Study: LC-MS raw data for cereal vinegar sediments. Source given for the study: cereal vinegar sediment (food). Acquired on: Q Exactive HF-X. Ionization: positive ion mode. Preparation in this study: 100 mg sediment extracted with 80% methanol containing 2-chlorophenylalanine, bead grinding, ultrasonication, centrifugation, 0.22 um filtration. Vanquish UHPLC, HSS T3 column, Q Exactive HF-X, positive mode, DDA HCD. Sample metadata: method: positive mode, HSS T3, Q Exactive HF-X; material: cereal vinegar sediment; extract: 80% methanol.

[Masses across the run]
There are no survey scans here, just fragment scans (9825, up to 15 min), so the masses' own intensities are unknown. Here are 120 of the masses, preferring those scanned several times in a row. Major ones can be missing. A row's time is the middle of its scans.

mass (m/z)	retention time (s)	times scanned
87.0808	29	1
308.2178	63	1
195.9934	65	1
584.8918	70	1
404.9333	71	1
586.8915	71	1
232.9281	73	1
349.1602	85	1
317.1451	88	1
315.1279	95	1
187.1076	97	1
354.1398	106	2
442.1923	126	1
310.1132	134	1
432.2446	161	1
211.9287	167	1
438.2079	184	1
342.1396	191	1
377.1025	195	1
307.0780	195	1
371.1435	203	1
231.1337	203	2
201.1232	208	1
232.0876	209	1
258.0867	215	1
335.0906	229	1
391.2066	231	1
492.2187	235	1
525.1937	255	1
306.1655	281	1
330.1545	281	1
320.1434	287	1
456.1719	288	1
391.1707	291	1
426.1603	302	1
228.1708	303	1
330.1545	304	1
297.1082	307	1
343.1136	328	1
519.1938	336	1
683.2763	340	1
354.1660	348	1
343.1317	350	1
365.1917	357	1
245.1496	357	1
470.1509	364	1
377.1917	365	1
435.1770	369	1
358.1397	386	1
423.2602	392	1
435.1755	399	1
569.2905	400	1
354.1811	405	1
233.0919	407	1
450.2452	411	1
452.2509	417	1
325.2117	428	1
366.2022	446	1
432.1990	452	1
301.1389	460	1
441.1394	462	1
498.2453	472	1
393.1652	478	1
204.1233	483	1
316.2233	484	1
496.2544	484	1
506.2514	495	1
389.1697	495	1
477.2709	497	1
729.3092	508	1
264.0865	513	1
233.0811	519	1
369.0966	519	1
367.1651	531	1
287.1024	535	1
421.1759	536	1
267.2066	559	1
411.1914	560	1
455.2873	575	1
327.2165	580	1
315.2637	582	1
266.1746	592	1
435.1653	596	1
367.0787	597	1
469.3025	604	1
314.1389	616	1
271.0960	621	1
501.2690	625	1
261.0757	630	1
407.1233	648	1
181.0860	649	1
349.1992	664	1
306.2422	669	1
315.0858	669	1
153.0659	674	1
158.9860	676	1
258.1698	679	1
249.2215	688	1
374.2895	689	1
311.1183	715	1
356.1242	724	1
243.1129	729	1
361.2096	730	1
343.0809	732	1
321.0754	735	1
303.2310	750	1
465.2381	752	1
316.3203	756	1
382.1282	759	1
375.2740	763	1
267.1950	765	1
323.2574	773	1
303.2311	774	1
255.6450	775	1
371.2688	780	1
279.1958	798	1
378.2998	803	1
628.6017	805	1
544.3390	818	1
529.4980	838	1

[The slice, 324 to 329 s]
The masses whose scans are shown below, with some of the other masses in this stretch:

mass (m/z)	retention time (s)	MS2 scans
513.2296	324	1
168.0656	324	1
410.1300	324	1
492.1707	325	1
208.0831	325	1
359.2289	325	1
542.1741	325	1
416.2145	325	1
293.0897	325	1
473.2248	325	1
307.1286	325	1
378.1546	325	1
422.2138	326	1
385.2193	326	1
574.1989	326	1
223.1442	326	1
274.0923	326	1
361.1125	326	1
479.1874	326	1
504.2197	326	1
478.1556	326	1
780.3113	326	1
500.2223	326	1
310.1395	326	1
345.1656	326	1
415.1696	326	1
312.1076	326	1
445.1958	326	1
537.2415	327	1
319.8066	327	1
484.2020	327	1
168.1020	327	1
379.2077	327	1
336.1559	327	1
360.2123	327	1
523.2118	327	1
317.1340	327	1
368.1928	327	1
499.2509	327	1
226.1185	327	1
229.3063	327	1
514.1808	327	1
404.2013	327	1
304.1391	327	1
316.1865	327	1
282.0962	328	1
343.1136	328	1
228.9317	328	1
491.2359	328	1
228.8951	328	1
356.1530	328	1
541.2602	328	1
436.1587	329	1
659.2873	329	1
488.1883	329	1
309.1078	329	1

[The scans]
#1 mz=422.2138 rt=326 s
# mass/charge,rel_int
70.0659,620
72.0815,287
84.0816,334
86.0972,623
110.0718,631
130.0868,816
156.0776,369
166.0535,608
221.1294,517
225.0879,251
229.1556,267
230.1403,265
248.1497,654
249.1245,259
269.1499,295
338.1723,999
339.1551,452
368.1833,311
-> Precursor loses 3 H2O to 368.1833. Small ions: 156.0776 C6H10N3O2+, 130.0868 C6H12NO2+, 110.0718 C5H8N3+, 86.0972 C5H12N+, 84.0816 C5H10N+, 72.0815 C4H10N+, 70.0659 C4H8N+. Often a marker: 110.0718 (histidine immonium), 86.0972 (leucine or isoleucine immonium), 84.0816 (lysine or pipecolate immonium); isomers are possible. Tentative formulas, best first: C17H32N3O9+ 0.10. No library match.

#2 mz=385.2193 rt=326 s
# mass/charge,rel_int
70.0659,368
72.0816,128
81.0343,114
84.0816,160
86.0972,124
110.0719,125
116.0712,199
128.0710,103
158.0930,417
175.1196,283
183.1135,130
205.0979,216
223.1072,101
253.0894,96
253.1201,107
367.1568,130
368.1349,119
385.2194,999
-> Tentatively PyroGlu-Val-Arg, CC(C)C(NC(=O)C1CCC(=O)N1)C(=O)NC(CCCN=C(N)N)C(=O)O or a related isomer (C16H28N6O5, [M+H]+).
Peak formulas, by exact mass:
70.0659 C4H8N+
72.0816 C4H10N+
81.0343 C5H5O+
84.0816 C5H10N+
86.0972 C5H12N+
110.0719 C5H8N3+
116.0712 C5H10NO2+
128.0710 C6H10NO2+
158.0930 C6H12N3O2+
175.1196 C6H15N4O2+
183.1135 C9H15N2O2+
205.0979 C11H13N2O2+
223.1072 C9H13N5O2+•
385.2194 C16H29N6O5+ (precursor)
Structure candidates for C16H28N6O5 [M+H]+, most likely first:
16% PyroGlu-Val-Arg, CC(C)C(NC(=O)C1CCC(=O)N1)C(=O)NC(CCCN=C(N)N)C(=O)O
84% something else

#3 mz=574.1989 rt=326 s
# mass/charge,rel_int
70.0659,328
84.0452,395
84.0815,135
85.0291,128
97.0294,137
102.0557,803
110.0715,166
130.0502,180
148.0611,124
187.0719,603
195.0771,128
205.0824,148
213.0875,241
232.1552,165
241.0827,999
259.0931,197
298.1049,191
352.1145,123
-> Best ion formula, uncertain: C22H32N5O13+.
Peak formulas, by exact mass:
70.0659 C4H8N+
84.0452 C4H6NO+
84.0815 C5H10N+
85.0291 C4H5O2+
97.0294 C5H5O2+
102.0557 C4H8NO2+
110.0715 C5H8N3+
130.0502 C5H8NO3+
148.0611 C5H10NO4+
187.0719 C7H11N2O4+
195.0771 C9H11N2O3+
205.0824 C7H13N2O5+
213.0875 C9H13N2O4+
232.1552 C11H22NO4+
241.0827 C10H13N2O5+
259.0931 C10H15N2O6+
298.1049 C12H16N3O6+
352.1145 C15H18N3O7+

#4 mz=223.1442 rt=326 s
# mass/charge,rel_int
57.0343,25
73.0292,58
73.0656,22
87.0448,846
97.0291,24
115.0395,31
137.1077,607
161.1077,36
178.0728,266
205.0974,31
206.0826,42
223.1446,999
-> Composition C12H19N2O2+; not identified further.
Peak formulas, by exact mass:
73.0292 C3H5O2+
87.0448 C4H7O2+
137.1077 C8H13N2+ (loss of C4H6O2)
161.1077 C10H13N2+ (loss of C2H6O2)
223.1446 C12H19N2O2+ (precursor)

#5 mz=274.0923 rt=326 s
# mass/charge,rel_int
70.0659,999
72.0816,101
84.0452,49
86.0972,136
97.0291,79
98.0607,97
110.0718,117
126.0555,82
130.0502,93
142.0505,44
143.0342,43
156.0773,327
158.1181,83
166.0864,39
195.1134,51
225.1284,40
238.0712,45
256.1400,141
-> Ion C11H16NO7+, likely [M+H]+ of C11H15NO7; structure open. This scan alone may not settle the call.
Peak formulas, by exact mass:
70.0659 C4H8N+
72.0816 C4H10N+
84.0452 C4H6NO+
86.0972 C5H12N+
97.0291 C5H5O2+
98.0607 C5H8NO+
126.0555 C6H8NO2+
130.0502 C5H8NO3+
142.0505 C6H8NO3+
143.0342 C6H7O4+
158.1181 C8H16NO2+
238.0712 C11H12NO5+ (loss of 2 H2O)

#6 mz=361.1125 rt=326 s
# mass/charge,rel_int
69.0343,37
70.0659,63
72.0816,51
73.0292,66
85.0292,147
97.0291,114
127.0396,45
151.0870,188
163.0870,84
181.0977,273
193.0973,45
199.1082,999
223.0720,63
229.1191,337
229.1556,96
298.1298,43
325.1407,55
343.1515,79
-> Best ion formula, uncertain: C15H21O10+. The call may need more than this one scan. Some main peaks are unassigned, so the spectrum may be mixed.

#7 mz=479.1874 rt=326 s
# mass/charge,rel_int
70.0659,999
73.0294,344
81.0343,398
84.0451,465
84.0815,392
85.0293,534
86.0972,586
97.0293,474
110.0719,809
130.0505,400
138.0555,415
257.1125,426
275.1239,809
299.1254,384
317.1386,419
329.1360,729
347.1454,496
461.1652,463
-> Precursor loses C6H12O6 to 299.1254. Small ions: 138.0555 C7H8NO2+, 130.0505 C5H8NO3+, 110.0719 C5H8N3+, 97.0293 C5H5O2+, 86.0972 C5H12N+, 85.0293 C4H5O2+, 84.0815 C5H10N+, 84.0451 C4H6NO+, 81.0343 C5H5O+, 73.0294 C3H5O2+, 70.0659 C4H8N+. Often a marker: 110.0719 (histidine immonium), 86.0972 (leucine or isoleucine immonium), 84.0815 (lysine or pipecolate immonium); isomers are possible. No confident formula. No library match.

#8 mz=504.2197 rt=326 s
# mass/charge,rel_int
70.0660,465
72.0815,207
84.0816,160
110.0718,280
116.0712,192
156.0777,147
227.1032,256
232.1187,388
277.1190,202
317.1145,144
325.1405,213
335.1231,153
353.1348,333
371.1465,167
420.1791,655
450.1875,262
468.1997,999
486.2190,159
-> Precursor loses 2 H2O to 468.1997. Small ions: 156.0777 C6H10N3O2+, 116.0712 C5H10NO2+, 110.0718 C5H8N3+, 84.0816 C5H10N+, 72.0815 C4H10N+, 70.0660 C4H8N+. Often a marker: 110.0718 (histidine immonium), 84.0816 (lysine or pipecolate immonium), 70.0660 (proline immonium); isomers are possible. No confident formula. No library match.

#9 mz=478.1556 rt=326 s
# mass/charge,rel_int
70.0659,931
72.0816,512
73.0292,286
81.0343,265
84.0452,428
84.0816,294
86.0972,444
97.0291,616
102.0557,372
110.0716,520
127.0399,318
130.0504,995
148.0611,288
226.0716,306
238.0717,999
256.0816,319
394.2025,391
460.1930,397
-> Best ion formula, uncertain: C19H28NO13+.
Peak formulas, by exact mass:
70.0659 C4H8N+
72.0816 C4H10N+
73.0292 C3H5O2+
81.0343 C5H5O+
84.0452 C4H6NO+
84.0816 C5H10N+
86.0972 C5H12N+
97.0291 C5H5O2+
102.0557 C4H8NO2+
127.0399 C6H7O3+
130.0504 C5H8NO3+
148.0611 C5H10NO4+
226.0716 C10H12NO5+
238.0717 C11H12NO5+

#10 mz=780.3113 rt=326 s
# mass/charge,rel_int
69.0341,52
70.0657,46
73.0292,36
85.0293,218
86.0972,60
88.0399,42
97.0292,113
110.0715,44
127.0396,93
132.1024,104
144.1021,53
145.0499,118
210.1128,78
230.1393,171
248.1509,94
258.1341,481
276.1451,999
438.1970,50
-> Ion C30H54NO22+, likely [M+H]+ of C30H53NO22; structure open.
Peak formulas, by exact mass:
69.0341 C4H5O+
70.0657 C4H8N+
85.0293 C4H5O2+
86.0972 C5H12N+
88.0399 C3H6NO2+
97.0292 C5H5O2+
127.0396 C6H7O3+
132.1024 C6H14NO2+
144.1021 C7H14NO2+
145.0499 C6H9O4+
210.1128 C11H16NO3+
230.1393 C11H20NO4+
248.1509 C11H22NO5+
258.1341 C12H20NO5+
276.1451 C12H22NO6+

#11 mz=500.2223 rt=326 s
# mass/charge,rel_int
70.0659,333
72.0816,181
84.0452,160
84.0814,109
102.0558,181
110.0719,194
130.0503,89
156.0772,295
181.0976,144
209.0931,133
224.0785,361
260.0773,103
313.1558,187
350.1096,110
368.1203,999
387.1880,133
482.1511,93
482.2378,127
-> Small ions: 156.0772 C6H10N3O2+, 130.0503 C5H8NO3+, 110.0719 C5H8N3+, 102.0558 C4H8NO2+, 84.0814 C5H10N+, 84.0452 C4H6NO+, 72.0816 C4H10N+, 70.0659 C4H8N+. Often a marker: 110.0719 (histidine immonium), 84.0452 (glutamate or glutamine fragment), 70.0659 (proline immonium); isomers are possible. No confident formula. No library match.

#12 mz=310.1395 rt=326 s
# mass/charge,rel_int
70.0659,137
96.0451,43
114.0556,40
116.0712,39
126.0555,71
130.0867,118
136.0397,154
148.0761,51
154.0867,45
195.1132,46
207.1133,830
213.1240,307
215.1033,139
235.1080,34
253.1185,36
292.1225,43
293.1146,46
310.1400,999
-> Composition C14H20N3O5+; not identified further.
Peak formulas, by exact mass:
70.0659 C4H8N+
96.0451 C5H6NO+
114.0556 C5H8NO2+
116.0712 C5H10NO2+
126.0555 C6H8NO2+
130.0867 C6H12NO2+
136.0397 C7H6NO2+
148.0761 C9H10NO+
154.0867 C8H12NO2+
195.1132 C10H15N2O2+
207.1133 C11H15N2O2+
213.1240 C10H17N2O3+ (loss of C4H3NO2)
215.1033 C9H15N2O4+ (loss of C5H5NO)
235.1080 C12H15N2O3+ (loss of C2H5NO2)
253.1185 C12H17N2O4+ (loss of C2H3NO)
293.1146 C14H17N2O5+ (loss of NH3)
310.1400 C14H20N3O5+ (precursor)

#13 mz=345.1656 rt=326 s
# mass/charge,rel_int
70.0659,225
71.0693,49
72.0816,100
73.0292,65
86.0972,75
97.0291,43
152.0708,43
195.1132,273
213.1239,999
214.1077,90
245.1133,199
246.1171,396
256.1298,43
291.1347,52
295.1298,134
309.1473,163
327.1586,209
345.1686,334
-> Composition C15H25N2O7+; not identified further. Another ion of the same compound would help confirm this.
Peak formulas, by exact mass:
70.0659 C4H8N+
72.0816 C4H10N+
73.0292 C3H5O2+
86.0972 C5H12N+
97.0291 C5H5O2+
152.0708 C8H10NO2+
195.1132 C10H15N2O2+
213.1239 C10H17N2O3+
214.1077 C10H16NO4+
291.1347 C15H19N2O4+ (loss of 3 H2O)
295.1298 C14H19N2O5+
345.1686 C15H25N2O7+ (precursor)

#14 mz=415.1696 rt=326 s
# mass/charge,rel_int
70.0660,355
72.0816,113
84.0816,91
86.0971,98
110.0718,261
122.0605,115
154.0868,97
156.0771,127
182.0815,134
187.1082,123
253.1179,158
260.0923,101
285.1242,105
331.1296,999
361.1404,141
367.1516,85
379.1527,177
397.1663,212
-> Precursor loses 3 H2O to 361.1404, C6H10O5 to 253.1179. Small ions: 156.0771 C6H10N3O2+, 154.0868 C8H12NO2+, 122.0605 C7H8NO+, 110.0718 C5H8N3+, 86.0971 C5H12N+, 84.0816 C5H10N+, 72.0816 C4H10N+, 70.0660 C4H8N+. Often a marker: 110.0718 (histidine immonium), 70.0660 (proline immonium); isomers are possible. No confident formula. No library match.

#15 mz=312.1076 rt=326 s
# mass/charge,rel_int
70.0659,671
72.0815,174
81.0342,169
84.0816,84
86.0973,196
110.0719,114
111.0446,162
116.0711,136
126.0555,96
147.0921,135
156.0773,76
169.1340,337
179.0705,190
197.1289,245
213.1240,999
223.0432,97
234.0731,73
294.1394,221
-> Best ion formula, uncertain: C14H18NO7+. Another ion of the same compound would help confirm this.

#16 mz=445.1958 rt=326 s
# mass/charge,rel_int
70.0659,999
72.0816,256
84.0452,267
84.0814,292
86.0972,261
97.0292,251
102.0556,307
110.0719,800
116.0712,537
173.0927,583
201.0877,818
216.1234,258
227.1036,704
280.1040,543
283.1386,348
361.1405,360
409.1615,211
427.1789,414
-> Small ions: 173.0927 C7H13N2O3+, 116.0712 C5H10NO2+, 110.0719 C5H8N3+, 102.0556 C4H8NO2+, 97.0292 C5H5O2+, 86.0972 C5H12N+, 84.0814 C5H10N+, 84.0452 C4H6NO+, 72.0816 C4H10N+, 70.0659 C4H8N+. Often a marker: 110.0719 (histidine immonium), 86.0972 (leucine or isoleucine immonium), 84.0814 (lysine or pipecolate immonium); isomers are possible. No confident formula. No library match.

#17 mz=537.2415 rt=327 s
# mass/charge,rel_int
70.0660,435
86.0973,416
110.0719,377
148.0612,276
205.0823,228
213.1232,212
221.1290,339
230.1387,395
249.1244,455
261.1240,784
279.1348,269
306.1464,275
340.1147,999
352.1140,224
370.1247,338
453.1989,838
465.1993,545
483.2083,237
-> Small ions: 148.0612 C5H10NO4+, 110.0719 C5H8N3+, 86.0973 C5H12N+, 70.0660 C4H8N+. Often a marker: 110.0719 (histidine immonium), 86.0973 (leucine or isoleucine immonium), 70.0660 (proline immonium); isomers are possible. Tentative formulas, best first: C22H33N8O8+ 0.10. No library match.

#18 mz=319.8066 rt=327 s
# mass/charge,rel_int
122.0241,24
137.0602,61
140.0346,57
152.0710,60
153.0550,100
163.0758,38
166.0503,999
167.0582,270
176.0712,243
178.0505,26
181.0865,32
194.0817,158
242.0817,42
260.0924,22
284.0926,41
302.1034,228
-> No confident formula. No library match.

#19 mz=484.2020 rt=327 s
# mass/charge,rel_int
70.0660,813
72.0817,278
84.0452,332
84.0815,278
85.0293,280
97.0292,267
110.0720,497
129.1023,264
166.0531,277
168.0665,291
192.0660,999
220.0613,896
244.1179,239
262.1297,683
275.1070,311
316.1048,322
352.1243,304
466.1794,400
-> Best ion formula, uncertain: C19H34NO13+.
Peak formulas, by exact mass:
70.0660 C4H8N+
72.0817 C4H10N+
84.0452 C4H6NO+
84.0815 C5H10N+
85.0293 C4H5O2+
97.0292 C5H5O2+
168.0665 C8H10NO3+
192.0660 C10H10NO3+
220.0613 C11H10NO4+
262.1297 C11H20NO6+
352.1243 C13H22NO10+

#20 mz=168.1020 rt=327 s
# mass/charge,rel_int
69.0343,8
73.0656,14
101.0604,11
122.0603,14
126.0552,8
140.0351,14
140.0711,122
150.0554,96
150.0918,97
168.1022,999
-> Composition C9H14NO2+; not identified further.
Peak formulas, by exact mass:
69.0343 C4H5O+ (loss of C5H9NO)
73.0656 C4H9O+ (loss of C5H5NO)
101.0604 C5H9O2+ (loss of C4H5N)
122.0603 C7H8NO+ (loss of C2H6O)
126.0552 C6H8NO2+ (loss of C3H6)
140.0711 C7H10NO2+ (loss of C2H4)
150.0918 C9H12NO+ (loss of H2O)
168.1022 C9H14NO2+ (precursor)
Structure candidates for C9H13NO2 [M+H]+, most likely first:
24% 4-(3-hydroxypropylamino)phenol, OCCCNc1ccc(O)cc1
13% pyrithyldione, CCC1(CC)C(=O)C=CN=C1O
63% something else

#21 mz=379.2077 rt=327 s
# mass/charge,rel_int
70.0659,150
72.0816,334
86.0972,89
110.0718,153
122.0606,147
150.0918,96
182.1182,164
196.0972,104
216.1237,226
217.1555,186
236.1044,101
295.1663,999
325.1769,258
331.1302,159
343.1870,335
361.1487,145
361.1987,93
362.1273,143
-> Ion C16H31N2O8+, likely [M+H]+ of C16H30N2O8; structure open.
Peak formulas, by exact mass:
70.0659 C4H8N+
72.0816 C4H10N+
86.0972 C5H12N+
122.0606 C7H8NO+
150.0918 C9H12NO+
182.1182 C10H16NO2+
196.0972 C10H14NO3+
216.1237 C10H18NO4+
217.1555 C10H21N2O3+
295.1663 C15H23N2O4+
325.1769 C16H25N2O5+ (loss of 3 H2O)
343.1870 C16H27N2O6+ (loss of 2 H2O)
361.1987 C16H29N2O7+ (loss of H2O)

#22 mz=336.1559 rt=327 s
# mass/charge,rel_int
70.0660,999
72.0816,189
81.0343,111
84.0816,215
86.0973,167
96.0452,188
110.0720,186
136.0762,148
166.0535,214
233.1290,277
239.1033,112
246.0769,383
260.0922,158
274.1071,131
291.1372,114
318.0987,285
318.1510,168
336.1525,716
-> Tentative formulas, best first: C16H22N3O5+ 0.72. Top candidate: [M+H]+ of C16H21N3O5. Assuming C16H22N3O5+: peaks explained: 260.0922 C14H14NO4+, 246.0769 C13H12NO4+, 239.1033 C11H15N2O4+, 233.1290 C13H17N2O2+, 136.0762 C8H10NO+, 110.0720 C5H8N3+, 96.0452 C5H6NO+, 86.0973 C5H12N+, 84.0816 C5H10N+, 81.0343 C5H5O+, 72.0816 C4H10N+, 70.0660 C4H8N+. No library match.

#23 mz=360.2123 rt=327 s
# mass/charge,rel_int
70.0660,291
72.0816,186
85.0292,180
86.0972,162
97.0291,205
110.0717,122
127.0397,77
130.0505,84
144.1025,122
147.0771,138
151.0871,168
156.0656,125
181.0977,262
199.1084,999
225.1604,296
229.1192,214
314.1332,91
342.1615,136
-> Ion C16H30N3O6+, likely [M+H]+ of C16H29N3O6; structure open.
Peak formulas, by exact mass:
70.0660 C4H8N+
72.0816 C4H10N+
85.0292 C4H5O2+
86.0972 C5H12N+
97.0291 C5H5O2+
110.0717 C5H8N3+
127.0397 C6H7O3+
130.0505 C5H8NO3+
144.1025 C7H14NO2+
147.0771 C5H11N2O3+
151.0871 C8H11N2O+
156.0656 C7H10NO3+
181.0977 C9H13N2O2+
199.1084 C9H15N2O3+
225.1604 C12H21N2O2+
229.1192 C10H17N2O4+

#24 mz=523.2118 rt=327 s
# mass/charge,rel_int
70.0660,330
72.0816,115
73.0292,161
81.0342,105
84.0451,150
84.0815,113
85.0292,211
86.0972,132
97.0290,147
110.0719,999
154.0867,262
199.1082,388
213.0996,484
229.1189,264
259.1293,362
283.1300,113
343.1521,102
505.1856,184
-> Precursor loses C12H20O10 to 199.1082. Small ions: 154.0867 C8H12NO2+, 110.0719 C5H8N3+, 97.0290 C5H5O2+, 86.0972 C5H12N+, 85.0292 C4H5O2+, 84.0815 C5H10N+, 84.0451 C4H6NO+, 81.0342 C5H5O+, 73.0292 C3H5O2+, 72.0816 C4H10N+, 70.0660 C4H8N+. Often a marker: 110.0719 (histidine immonium), 84.0451 (glutamate or glutamine fragment), 70.0660 (proline immonium); isomers are possible. No confident formula. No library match.

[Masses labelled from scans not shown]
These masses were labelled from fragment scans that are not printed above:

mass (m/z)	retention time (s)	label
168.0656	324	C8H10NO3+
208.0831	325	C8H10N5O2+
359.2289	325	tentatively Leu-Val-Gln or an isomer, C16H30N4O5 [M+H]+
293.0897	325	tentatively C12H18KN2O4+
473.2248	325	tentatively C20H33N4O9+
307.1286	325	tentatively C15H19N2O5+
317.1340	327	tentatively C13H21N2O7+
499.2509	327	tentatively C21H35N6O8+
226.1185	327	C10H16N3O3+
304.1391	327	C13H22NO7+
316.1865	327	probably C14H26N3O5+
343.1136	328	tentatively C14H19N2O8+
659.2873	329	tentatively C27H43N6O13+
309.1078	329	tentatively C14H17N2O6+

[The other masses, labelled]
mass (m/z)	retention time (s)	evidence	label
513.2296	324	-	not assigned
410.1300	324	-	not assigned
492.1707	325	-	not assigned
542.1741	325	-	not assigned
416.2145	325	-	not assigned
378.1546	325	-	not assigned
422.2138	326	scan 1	not assigned
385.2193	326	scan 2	tentatively PyroGlu-Val-Arg or an isomer, C16H28N6O5 [M+H]+
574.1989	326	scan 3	tentatively C22H32N5O13+
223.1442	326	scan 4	C12H19N2O2+
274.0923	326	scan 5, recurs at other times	probably C11H15NO7 [M+H]+ (perhaps background, or a peak's tail)
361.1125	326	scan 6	tentatively C15H21O10+ (the spectrum may be mixed)
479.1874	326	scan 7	not assigned
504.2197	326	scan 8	not assigned
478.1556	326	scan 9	tentatively C19H28NO13+
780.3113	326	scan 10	probably C30H53NO22 [M+H]+
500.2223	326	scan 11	not assigned
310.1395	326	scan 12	C14H20N3O5+
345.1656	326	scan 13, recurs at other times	probably C15H25N2O7+ (perhaps background, or a peak's tail)
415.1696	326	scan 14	not assigned
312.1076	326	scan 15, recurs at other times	tentatively C14H18NO7+ (perhaps background, or a peak's tail)
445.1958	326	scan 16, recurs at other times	not assigned (perhaps background, or a peak's tail)
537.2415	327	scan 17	not assigned
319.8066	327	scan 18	not assigned
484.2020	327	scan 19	tentatively C19H34NO13+
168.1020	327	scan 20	C9H14NO2+
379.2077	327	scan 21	probably C16H30N2O8 [M+H]+
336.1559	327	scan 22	not assigned
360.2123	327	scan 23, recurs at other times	probably C16H29N3O6 [M+H]+ (perhaps background, or a peak's tail)
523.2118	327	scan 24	not assigned
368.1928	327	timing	probably [M+H-NH3]+ of the molecule that gives 385.2193 (tentatively PyroGlu-Val-Arg or an isomer)
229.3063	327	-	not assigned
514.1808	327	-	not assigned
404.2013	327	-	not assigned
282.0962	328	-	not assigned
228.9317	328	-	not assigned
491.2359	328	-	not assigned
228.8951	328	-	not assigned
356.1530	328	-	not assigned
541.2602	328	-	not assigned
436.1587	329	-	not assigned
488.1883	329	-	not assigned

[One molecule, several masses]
- At 326 s, 2 masses probably come from one molecule, tentatively PyroGlu-Val-Arg or an isomer (C16H28N6O5): 385.2193 [M+H]+ and 368.1928 [M+H-NH3]+.